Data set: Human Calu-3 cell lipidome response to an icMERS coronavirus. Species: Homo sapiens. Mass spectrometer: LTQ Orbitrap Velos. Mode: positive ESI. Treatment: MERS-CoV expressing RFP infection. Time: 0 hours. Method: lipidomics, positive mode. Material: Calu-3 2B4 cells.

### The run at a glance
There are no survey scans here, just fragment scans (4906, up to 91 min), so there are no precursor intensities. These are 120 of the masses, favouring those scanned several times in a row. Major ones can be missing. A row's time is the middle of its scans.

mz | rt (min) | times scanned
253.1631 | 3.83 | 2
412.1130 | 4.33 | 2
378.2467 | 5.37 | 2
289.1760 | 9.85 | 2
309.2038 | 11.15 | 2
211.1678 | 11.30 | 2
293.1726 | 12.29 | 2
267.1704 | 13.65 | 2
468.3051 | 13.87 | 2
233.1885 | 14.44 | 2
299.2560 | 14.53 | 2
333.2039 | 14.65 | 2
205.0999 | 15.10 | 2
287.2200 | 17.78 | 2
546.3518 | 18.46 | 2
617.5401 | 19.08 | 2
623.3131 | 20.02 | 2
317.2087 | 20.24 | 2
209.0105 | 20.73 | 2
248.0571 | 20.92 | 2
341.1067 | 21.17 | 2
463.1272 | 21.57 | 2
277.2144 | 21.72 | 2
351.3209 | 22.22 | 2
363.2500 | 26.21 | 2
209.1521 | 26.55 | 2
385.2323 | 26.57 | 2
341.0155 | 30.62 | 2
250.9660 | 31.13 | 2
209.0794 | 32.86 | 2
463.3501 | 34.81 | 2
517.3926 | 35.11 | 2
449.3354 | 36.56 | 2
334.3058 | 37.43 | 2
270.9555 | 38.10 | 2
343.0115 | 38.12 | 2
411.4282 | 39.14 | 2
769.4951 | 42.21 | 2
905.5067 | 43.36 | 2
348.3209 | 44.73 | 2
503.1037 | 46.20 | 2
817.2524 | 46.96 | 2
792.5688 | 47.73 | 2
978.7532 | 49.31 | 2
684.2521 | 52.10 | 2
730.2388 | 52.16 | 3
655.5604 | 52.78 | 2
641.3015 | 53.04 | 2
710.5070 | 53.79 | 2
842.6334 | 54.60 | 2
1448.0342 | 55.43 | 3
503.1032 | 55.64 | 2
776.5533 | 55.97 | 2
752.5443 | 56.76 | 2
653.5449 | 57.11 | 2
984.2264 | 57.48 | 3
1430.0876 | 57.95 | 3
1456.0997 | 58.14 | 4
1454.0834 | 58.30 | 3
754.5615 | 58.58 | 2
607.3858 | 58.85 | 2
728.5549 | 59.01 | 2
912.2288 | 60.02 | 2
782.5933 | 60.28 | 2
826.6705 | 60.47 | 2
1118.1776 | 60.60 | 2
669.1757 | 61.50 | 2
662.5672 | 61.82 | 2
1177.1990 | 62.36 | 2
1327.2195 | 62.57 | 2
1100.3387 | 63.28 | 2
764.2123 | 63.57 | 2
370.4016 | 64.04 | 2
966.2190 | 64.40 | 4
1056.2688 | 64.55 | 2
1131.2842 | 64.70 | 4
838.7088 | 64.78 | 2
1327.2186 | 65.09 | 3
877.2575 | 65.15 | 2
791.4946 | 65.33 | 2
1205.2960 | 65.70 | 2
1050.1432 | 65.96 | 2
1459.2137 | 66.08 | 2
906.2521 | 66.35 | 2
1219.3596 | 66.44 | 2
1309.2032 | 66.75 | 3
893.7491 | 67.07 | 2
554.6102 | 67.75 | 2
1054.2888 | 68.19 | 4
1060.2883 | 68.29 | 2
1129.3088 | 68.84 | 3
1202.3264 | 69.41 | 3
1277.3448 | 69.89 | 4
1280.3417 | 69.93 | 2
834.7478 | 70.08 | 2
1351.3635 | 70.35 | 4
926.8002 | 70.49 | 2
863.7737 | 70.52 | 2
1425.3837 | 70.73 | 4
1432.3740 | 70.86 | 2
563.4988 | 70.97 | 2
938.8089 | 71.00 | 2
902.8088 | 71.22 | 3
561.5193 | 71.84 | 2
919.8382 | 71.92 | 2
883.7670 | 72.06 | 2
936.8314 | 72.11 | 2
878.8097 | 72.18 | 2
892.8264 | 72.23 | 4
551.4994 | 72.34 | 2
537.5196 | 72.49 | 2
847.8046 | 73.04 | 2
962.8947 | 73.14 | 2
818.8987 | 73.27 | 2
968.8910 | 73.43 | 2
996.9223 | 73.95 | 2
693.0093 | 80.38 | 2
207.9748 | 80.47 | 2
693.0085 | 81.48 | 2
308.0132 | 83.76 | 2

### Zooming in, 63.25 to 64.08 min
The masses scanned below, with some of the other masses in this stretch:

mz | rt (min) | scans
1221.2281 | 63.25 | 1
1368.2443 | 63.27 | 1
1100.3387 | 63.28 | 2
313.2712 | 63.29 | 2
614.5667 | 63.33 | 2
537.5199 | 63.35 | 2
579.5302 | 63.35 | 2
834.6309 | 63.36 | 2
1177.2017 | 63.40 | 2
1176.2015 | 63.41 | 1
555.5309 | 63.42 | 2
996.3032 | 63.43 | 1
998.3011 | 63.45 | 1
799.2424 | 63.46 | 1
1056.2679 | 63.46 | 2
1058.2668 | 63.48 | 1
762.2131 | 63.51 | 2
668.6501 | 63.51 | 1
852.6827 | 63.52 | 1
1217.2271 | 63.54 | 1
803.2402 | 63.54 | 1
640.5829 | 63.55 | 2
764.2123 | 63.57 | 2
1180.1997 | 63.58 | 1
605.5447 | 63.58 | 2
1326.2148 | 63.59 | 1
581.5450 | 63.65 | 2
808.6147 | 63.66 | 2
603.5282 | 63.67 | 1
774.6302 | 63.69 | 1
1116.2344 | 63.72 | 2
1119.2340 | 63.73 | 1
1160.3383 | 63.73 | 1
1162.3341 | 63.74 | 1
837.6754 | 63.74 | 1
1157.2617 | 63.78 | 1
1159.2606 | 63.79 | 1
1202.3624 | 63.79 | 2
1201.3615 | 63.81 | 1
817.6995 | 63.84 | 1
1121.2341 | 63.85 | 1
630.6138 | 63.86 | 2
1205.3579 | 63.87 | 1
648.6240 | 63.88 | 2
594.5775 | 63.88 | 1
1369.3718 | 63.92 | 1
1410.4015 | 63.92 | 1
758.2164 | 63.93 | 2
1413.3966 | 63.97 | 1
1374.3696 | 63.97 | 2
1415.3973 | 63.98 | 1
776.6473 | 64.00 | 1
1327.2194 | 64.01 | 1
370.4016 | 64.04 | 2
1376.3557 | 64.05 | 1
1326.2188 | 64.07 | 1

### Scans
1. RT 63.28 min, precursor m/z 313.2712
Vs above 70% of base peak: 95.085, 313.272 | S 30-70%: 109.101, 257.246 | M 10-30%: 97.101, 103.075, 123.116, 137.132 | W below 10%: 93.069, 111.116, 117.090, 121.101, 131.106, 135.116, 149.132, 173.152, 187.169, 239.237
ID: The ion is C19H37O3+. Class: Glycerolipids. May be an in-source fragment.
Assigned peaks: 93.069: C7H9+; 95.085: C7H11+; 97.101: C7H13+; 103.075: C5H11O2+; 109.101: C8H13+; 111.116: C8H15+; 117.090: C6H13O2+; 121.101: C9H13+; 123.116: C9H15+; 131.106: C7H15O2+; 135.116: C10H15+; 137.132: C10H17+; 149.132: C11H17+; 173.152: C10H21O2+; 239.237: C16H31O+ loss of C3H6O2; 257.246: C16H33O2+ loss of C3H4O; 313.272: C19H37O3+ precursor

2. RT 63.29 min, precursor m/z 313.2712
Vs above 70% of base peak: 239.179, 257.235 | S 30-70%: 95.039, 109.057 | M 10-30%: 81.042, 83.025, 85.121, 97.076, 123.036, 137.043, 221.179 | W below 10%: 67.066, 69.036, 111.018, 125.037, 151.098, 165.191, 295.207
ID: Ion formula probably C19H37O3+. A better scan would help confirm this. Some main peaks are unassigned, so the spectrum may be mixed.

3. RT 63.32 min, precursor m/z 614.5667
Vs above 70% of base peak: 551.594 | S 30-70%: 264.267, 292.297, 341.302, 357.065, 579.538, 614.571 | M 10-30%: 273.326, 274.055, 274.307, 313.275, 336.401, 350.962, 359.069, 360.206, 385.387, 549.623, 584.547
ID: Ion formula probably C37H76NO5+.

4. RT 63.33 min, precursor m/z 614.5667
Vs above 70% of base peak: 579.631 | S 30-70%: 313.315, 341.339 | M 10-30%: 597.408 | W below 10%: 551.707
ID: Ion formula probably C37H76NO5+. A better scan would help confirm this. Some main peaks are unassigned, so the spectrum may be mixed.

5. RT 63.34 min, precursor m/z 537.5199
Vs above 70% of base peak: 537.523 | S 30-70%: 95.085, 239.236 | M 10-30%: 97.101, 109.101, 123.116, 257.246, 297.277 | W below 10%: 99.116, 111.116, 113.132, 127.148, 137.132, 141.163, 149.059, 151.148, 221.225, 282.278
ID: Tentative formulas, best first: C35H69O3+, score 0.87. If right, neutral C35H68O3, [M+H]+. If C35H69O3+: fragments: 297.277 C19H37O2+, 257.246 C16H33O2+, 239.236 C16H31O+, 221.225 C16H29+, 151.148 C11H19+, 141.163 C10H21+, 137.132 C10H17+, 127.148 C9H19+, 123.116 C9H15+, 113.132 C8H17+, 111.116 C8H15+, 109.101 C8H13+, 99.116 C7H15+, 97.101 C7H13+, 95.085 C7H11+.

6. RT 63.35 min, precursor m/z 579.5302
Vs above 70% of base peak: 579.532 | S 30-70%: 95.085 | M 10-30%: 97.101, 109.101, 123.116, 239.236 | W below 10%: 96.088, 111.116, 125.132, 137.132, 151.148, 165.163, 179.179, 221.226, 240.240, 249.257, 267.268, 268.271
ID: Ion formula probably C37H71O4+.
Assigned peaks: 95.085: C7H11+; 97.101: C7H13+; 109.101: C8H13+; 111.116: C8H15+; 123.116: C9H15+; 125.132: C9H17+; 137.132: C10H17+; 151.148: C11H19+; 165.163: C12H21+; 221.226: C16H29+; 239.236: C16H31O+; 249.257: C18H33+; 267.268: C18H35O+; 579.532: C37H71O4+ precursor

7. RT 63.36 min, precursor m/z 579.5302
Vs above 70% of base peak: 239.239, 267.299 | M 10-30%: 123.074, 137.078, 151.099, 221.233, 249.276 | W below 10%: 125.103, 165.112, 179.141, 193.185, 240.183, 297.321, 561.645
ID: The ion is C37H71O4+. A better scan would help confirm this.

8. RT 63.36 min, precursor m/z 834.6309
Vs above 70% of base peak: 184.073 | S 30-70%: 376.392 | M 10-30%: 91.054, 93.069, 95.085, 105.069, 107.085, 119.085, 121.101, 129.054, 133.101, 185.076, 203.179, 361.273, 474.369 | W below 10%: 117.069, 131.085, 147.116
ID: The ion is C49H89NO7P+. Class: Glycerophospholipids.
Assigned peaks: 91.054: C7H7+; 93.069: C7H9+; 95.085: C7H11+; 105.069: C8H9+; 107.085: C8H11+; 117.069: C9H9+; 119.085: C9H11+; 121.101: C9H13+; 129.054: C6H9O3+; 131.085: C10H11+; 133.101: C10H13+; 147.116: C11H15+; 184.073: C5H15NO4P+; 203.179: C15H23+; 361.273: C23H37O3+; 376.392: C26H50N+; 474.369: C26H53NO4P+

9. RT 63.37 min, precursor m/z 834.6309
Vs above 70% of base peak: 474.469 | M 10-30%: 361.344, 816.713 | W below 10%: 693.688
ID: The ion is C49H89NO7P+. A better scan would help confirm this.

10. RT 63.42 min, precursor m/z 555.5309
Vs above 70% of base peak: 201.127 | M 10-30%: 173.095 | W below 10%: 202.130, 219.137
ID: Ion formula probably C35H71O4+. A better scan would help confirm this.

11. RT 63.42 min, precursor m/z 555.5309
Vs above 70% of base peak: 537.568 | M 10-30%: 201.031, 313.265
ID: Ion formula probably C35H71O4+. A better scan would help confirm this. Some main peaks are unassigned, so the spectrum may be mixed.

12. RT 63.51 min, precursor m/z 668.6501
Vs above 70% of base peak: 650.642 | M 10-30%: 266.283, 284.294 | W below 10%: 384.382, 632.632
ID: C42H86NO4+; most likely C42H85NO4 as [M+H]+. No structure assigned. Class: Sphingolipids.
Assigned peaks: 266.283: C18H36N+; 284.294: C18H38NO+; 384.382: C24H50NO2+; 632.632: C42H82NO2+ loss of 2 H2O; 650.642: C42H84NO3+ loss of H2O

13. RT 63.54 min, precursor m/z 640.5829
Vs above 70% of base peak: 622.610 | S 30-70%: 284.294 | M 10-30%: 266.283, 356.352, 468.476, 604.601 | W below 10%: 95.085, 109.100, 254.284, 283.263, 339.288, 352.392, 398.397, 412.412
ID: The ion is C39H78NO5+.

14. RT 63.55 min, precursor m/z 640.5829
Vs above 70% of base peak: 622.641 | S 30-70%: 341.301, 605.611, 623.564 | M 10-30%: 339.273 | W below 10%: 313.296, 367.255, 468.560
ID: Ion formula probably C39H78NO5+. Some main peaks are unassigned, so the spectrum may be mixed.

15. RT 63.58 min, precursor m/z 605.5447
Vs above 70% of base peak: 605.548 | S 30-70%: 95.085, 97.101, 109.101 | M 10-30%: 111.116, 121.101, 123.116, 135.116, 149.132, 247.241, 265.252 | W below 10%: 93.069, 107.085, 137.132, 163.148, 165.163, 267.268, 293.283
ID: C39H73O4+; most likely C39H74O5 as [M+H-H2O]+. No structure assigned. Class: Glycerolipids.
Assigned peaks: 93.069: C7H9+; 95.085: C7H11+; 97.101: C7H13+; 107.085: C8H11+; 109.101: C8H13+; 111.116: C8H15+; 121.101: C9H13+; 123.116: C9H15+; 135.116: C10H15+; 137.132: C10H17+; 149.132: C11H17+; 163.148: C12H19+; 165.163: C12H21+; 247.241: C18H31+; 265.252: C18H33O+; 267.268: C18H35O+; 293.283: C20H37O+; 605.548: C39H73O4+ precursor

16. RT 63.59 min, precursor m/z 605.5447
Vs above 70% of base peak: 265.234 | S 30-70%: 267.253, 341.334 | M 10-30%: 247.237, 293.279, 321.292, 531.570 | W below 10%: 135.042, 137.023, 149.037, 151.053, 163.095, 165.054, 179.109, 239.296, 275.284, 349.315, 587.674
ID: The ion is C39H73O4+. A better scan would help confirm this.

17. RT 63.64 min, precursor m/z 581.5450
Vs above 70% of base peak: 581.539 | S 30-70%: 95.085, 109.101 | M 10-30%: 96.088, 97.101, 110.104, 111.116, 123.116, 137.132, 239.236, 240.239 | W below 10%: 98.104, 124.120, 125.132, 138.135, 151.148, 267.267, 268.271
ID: Tentative formulas, best first: C37H73O4+, score 0.38. Small ions: 151.148 C11H19+, 137.132 C10H17+, 125.132 C9H17+, 123.116 C9H15+, 111.116 C8H15+, 109.101 C8H13+, 97.101 C7H13+, 95.085 C7H11+.

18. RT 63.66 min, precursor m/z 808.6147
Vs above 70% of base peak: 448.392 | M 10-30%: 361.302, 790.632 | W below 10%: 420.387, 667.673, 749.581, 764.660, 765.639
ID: The ion is C47H87NO7P+. Class: Glycerophospholipids. A better scan would help confirm this.
Assigned peaks: 448.392: C25H55NO3P+

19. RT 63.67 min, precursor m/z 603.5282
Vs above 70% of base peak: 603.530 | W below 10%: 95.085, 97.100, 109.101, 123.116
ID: C37H72NaO4+; most likely C37H72O4 as [M+Na]+. No structure assigned. Class: Glycerolipids.
Assigned peaks: 95.085: C7H11+; 97.100: C7H13+; 109.101: C8H13+; 123.116: C9H15+; 603.530: C37H72NaO4+ precursor

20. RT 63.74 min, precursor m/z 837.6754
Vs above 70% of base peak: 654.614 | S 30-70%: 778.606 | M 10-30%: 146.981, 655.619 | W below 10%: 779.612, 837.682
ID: C47H95N2NaO6P+; most likely C47H95N2O6P as [M+Na]+. No structure assigned. Class: Sphingolipids.
Assigned peaks: 146.981: C2H5NaO4P+; 778.606: C44H86NNaO6P+ loss of C3H9N; 837.682: C47H95N2NaO6P+ precursor

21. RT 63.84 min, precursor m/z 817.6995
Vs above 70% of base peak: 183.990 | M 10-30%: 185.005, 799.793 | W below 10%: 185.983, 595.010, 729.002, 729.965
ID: Ion formula probably C47H96N2O6P+. What was isolated is the M+2 isotope of that ion.

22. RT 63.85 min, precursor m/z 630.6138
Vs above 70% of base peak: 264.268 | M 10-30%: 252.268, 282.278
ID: Fragments are those of a ceramide. Mass fits Cer 18:1;O2/24:1, C42H81NO3, as [M+H-H2O]+. Double-bond positions are not determined.
Assigned peaks: 252.268: C17H34N+; 264.268: C18H34N+; 282.278: C18H36NO+

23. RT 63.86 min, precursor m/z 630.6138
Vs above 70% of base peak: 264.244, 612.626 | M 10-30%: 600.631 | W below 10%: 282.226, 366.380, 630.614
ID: Ion formula probably C42H80NO2+. Another ion of the same compound would help confirm this. Some main peaks are unassigned, so the spectrum may be mixed.

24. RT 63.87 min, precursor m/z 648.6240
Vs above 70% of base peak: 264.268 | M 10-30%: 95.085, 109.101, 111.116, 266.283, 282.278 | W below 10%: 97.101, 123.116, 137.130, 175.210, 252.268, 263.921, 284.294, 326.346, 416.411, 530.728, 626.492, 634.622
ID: Cer 18:1;O2/24:1, C42H81NO3, [M+H]+; ceramide by its class-specific fragments. Double-bond positions are not determined.
Assigned peaks: 95.085: C7H11+; 97.101: C7H13+; 109.101: C8H13+; 111.116: C8H15+; 123.116: C9H15+; 252.268: C17H34N+; 264.268: C18H34N+; 266.283: C18H36N+; 282.278: C18H36NO+; 284.294: C18H38NO+

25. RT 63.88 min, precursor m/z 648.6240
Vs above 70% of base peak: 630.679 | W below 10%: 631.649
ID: The ion is C42H82NO3+. A better scan would help confirm this. Some main peaks are unassigned, so the spectrum may be mixed.

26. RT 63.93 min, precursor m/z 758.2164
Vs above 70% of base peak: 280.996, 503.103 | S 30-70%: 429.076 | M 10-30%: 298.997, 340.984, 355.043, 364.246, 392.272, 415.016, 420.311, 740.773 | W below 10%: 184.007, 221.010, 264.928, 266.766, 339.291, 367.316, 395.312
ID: Reads as siloxane background ion. A better scan would help confirm this.

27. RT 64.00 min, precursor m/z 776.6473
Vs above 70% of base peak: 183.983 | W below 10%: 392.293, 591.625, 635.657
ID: The ion is C44H91NO7P+. A better scan would help confirm this. Some main peaks are unassigned, so the spectrum may be mixed.

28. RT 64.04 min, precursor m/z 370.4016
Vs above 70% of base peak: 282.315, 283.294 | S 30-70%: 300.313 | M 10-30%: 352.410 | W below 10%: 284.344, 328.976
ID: Ion formula probably C24H52NO+. Some main peaks are unassigned, so the spectrum may be mixed.

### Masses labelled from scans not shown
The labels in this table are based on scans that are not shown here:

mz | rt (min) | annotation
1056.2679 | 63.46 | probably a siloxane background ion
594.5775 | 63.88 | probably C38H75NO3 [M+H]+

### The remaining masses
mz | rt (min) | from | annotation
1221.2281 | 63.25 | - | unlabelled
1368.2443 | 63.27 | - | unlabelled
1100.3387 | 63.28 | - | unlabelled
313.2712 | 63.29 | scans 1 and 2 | C19H37O3+
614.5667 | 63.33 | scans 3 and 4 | tentatively C37H76NO5+
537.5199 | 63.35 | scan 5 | unlabelled
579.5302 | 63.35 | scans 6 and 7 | tentatively C37H71O4+
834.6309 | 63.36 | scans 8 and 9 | C49H89NO7P+
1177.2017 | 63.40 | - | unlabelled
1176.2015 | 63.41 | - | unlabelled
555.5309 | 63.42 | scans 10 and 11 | tentatively C35H71O4+
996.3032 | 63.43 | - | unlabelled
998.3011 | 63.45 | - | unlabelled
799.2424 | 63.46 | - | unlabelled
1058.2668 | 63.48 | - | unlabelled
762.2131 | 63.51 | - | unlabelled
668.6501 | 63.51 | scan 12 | probably C42H85NO4 [M+H]+
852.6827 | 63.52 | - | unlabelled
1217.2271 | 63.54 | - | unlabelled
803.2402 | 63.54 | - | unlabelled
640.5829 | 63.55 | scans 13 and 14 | probably C39H78NO5+
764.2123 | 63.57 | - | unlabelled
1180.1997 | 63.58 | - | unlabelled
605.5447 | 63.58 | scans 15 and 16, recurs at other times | probably C39H74O5 [M+H-H2O]+ (perhaps background, or a peak's tail)
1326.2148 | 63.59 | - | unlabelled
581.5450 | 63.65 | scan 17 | unlabelled
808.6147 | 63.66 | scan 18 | probably C47H87NO7P+
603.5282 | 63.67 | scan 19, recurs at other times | probably C37H72O4 [M+Na]+ (perhaps background, or a peak's tail)
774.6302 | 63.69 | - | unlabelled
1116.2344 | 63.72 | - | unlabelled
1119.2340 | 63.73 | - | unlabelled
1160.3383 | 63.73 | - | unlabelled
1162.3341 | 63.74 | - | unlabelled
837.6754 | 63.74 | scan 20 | probably C47H95N2O6P [M+Na]+
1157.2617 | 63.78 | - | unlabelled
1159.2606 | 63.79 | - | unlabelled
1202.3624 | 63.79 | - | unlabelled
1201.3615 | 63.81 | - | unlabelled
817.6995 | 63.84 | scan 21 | perhaps an isotope peak of C47H96N2O6P+
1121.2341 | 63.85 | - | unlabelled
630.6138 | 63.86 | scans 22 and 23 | Cer 18:1;O2/24:1, C42H81NO3 [M+H-H2O]+
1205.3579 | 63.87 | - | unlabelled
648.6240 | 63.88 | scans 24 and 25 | Cer 18:1;O2/24:1, C42H81NO3 [M+H]+
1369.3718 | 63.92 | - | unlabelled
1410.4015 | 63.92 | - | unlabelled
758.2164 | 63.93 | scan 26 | probably a siloxane background ion
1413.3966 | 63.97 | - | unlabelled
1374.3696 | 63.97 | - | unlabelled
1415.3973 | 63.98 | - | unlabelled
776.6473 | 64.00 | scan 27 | probably C44H91NO7P+ (the spectrum may be mixed)
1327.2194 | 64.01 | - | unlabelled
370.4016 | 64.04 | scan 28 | tentatively C24H52NO+ (the spectrum may be mixed)
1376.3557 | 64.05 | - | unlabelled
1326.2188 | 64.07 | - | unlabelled